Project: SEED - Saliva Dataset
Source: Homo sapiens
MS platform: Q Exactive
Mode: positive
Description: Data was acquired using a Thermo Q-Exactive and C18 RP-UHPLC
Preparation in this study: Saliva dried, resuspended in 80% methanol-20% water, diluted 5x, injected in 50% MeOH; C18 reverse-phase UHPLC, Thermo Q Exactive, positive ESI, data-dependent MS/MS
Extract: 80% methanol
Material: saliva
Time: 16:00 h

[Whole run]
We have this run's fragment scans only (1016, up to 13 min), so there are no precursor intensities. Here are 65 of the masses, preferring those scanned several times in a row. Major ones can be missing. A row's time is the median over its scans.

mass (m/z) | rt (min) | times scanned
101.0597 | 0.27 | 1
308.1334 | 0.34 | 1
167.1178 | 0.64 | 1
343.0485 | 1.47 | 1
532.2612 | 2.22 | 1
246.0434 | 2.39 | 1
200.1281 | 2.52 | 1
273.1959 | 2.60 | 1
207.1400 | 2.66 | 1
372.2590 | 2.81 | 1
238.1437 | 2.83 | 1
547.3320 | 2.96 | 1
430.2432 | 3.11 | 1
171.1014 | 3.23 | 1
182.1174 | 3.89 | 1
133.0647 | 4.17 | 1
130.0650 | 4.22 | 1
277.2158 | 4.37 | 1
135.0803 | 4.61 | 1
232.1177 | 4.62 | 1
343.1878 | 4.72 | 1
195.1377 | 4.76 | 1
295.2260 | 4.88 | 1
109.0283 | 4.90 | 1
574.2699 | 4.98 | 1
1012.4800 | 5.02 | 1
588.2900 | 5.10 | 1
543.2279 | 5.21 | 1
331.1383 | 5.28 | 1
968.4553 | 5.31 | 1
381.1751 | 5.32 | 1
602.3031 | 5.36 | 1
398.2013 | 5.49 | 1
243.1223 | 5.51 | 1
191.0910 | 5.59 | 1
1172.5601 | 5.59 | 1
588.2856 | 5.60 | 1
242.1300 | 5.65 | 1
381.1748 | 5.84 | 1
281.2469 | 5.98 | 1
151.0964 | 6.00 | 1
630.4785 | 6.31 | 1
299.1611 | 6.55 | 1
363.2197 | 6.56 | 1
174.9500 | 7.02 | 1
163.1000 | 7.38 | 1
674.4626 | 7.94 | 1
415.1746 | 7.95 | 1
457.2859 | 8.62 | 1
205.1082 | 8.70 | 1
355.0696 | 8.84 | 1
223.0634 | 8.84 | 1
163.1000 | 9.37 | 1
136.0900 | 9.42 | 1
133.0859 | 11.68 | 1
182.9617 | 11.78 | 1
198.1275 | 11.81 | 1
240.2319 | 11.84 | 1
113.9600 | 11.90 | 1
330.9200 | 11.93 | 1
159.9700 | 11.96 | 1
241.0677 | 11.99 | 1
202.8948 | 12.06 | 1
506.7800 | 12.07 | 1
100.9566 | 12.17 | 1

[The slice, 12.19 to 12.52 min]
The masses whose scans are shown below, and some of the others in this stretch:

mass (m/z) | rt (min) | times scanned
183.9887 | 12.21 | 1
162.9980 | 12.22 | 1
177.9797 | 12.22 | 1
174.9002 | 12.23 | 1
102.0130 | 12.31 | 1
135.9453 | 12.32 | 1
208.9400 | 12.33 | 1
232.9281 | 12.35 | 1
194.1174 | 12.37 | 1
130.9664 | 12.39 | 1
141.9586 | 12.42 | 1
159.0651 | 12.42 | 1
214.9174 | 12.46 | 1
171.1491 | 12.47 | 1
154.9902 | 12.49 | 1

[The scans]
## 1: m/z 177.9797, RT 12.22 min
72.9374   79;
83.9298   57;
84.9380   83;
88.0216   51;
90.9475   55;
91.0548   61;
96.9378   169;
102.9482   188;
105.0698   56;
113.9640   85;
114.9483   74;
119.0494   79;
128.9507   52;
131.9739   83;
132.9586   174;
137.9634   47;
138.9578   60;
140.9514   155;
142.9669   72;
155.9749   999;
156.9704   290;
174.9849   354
Likely inorganic or metal-containing ion.

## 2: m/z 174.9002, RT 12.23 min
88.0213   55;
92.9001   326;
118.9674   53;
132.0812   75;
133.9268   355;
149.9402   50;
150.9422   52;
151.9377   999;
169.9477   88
Likely inorganic or metal-containing ion.

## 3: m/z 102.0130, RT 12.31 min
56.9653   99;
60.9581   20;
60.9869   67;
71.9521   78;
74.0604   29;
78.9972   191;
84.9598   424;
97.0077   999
Likely inorganic or metal-containing ion.

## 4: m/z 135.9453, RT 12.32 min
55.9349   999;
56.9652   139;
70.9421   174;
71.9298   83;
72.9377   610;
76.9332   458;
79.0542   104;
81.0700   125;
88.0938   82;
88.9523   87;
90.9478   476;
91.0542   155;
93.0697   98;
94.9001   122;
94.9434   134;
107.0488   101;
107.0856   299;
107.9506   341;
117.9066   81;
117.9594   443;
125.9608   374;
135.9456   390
Likely inorganic or metal-containing ion.

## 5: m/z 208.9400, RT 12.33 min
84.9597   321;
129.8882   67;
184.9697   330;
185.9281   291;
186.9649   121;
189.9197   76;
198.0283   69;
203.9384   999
Likely inorganic or metal-containing ion.

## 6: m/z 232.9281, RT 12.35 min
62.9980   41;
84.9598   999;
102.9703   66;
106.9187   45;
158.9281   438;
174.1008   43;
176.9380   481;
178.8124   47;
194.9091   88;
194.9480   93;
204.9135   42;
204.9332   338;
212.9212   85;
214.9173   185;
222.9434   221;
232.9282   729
Likely inorganic or metal-containing ion.

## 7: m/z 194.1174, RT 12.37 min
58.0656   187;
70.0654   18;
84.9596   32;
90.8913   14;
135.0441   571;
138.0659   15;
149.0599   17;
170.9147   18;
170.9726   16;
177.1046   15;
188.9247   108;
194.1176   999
[M]+ of C11H16NO2; a weak lead is (4-carboxyphenyl)methyl-trimethylazanium, C[N+](C)(C)Cc1ccc(C(=O)O)cc1 or something close to it.
Candidates for C11H16NO2 [M]+, with the chance of each:
  (4-carboxyphenyl)methyl-trimethylazanium, C[N+](C)(C)Cc1ccc(C(=O)O)cc1 0.49
  (3-carboxyphenyl)methyl-trimethylazanium, C[N+](C)(C)Cc1cccc(C(=O)O)c1 0.03
  none of these 0.48

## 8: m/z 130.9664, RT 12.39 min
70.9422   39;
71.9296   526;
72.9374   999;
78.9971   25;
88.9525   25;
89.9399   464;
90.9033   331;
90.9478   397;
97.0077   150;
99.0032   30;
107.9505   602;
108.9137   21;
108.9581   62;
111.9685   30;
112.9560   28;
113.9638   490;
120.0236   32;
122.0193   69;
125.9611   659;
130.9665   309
Likely inorganic or metal-containing ion.

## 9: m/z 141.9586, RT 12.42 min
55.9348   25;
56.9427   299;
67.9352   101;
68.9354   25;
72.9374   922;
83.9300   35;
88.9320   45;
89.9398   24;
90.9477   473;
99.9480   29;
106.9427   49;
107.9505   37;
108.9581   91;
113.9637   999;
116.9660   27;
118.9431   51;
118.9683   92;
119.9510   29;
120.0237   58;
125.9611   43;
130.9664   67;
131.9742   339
Likely inorganic or metal-containing ion.

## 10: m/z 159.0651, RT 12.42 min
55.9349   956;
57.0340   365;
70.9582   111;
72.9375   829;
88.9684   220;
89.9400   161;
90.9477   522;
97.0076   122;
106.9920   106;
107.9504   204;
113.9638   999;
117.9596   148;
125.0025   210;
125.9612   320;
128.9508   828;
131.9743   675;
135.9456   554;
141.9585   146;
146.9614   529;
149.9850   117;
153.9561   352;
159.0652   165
Tentative composition C7H11O4+. This spectrum alone may not be enough to confirm it. Some main peaks are unassigned, so the spectrum may be mixed.

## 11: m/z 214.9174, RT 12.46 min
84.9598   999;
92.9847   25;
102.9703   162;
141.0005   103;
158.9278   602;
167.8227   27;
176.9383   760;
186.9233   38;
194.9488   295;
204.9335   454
Likely inorganic or metal-containing ion.

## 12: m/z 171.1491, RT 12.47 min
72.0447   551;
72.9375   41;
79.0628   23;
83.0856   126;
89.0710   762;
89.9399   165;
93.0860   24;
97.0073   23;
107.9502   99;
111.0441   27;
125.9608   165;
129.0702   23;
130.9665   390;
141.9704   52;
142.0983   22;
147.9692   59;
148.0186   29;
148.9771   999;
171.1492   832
Tentative composition C9H19N2O+.

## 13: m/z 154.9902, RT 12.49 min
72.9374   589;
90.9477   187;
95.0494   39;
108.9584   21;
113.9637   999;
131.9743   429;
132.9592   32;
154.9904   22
Likely inorganic or metal-containing ion.

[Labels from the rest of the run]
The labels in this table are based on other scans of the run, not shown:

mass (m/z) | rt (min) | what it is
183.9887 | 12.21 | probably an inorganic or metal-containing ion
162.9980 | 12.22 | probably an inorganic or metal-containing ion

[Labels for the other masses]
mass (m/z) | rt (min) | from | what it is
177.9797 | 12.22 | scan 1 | probably an inorganic or metal-containing ion
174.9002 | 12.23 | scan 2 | probably an inorganic or metal-containing ion
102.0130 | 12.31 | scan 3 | probably an inorganic or metal-containing ion
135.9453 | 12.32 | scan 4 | probably an inorganic or metal-containing ion
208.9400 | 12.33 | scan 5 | probably an inorganic or metal-containing ion
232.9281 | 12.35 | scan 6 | probably an inorganic or metal-containing ion
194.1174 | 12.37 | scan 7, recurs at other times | tentatively (4-carboxyphenyl)methyl-trimethylazanium or an isomer, C11H16NO2 [M]+, usually a lab contaminant (perhaps background, or a peak's tail)
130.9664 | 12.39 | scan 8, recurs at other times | probably an inorganic or metal-containing ion (perhaps background, or a peak's tail)
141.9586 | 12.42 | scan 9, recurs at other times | probably an inorganic or metal-containing ion (perhaps background, or a peak's tail)
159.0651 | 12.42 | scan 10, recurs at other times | tentatively C7H11O4+ (the spectrum may be mixed) (perhaps background, or a peak's tail)
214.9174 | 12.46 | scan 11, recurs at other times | probably an inorganic or metal-containing ion (perhaps background, or a peak's tail)
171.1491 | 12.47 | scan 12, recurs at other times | tentatively C9H19N2O+ (perhaps background, or a peak's tail)
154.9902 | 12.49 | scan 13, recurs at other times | probably an inorganic or metal-containing ion (perhaps background, or a peak's tail)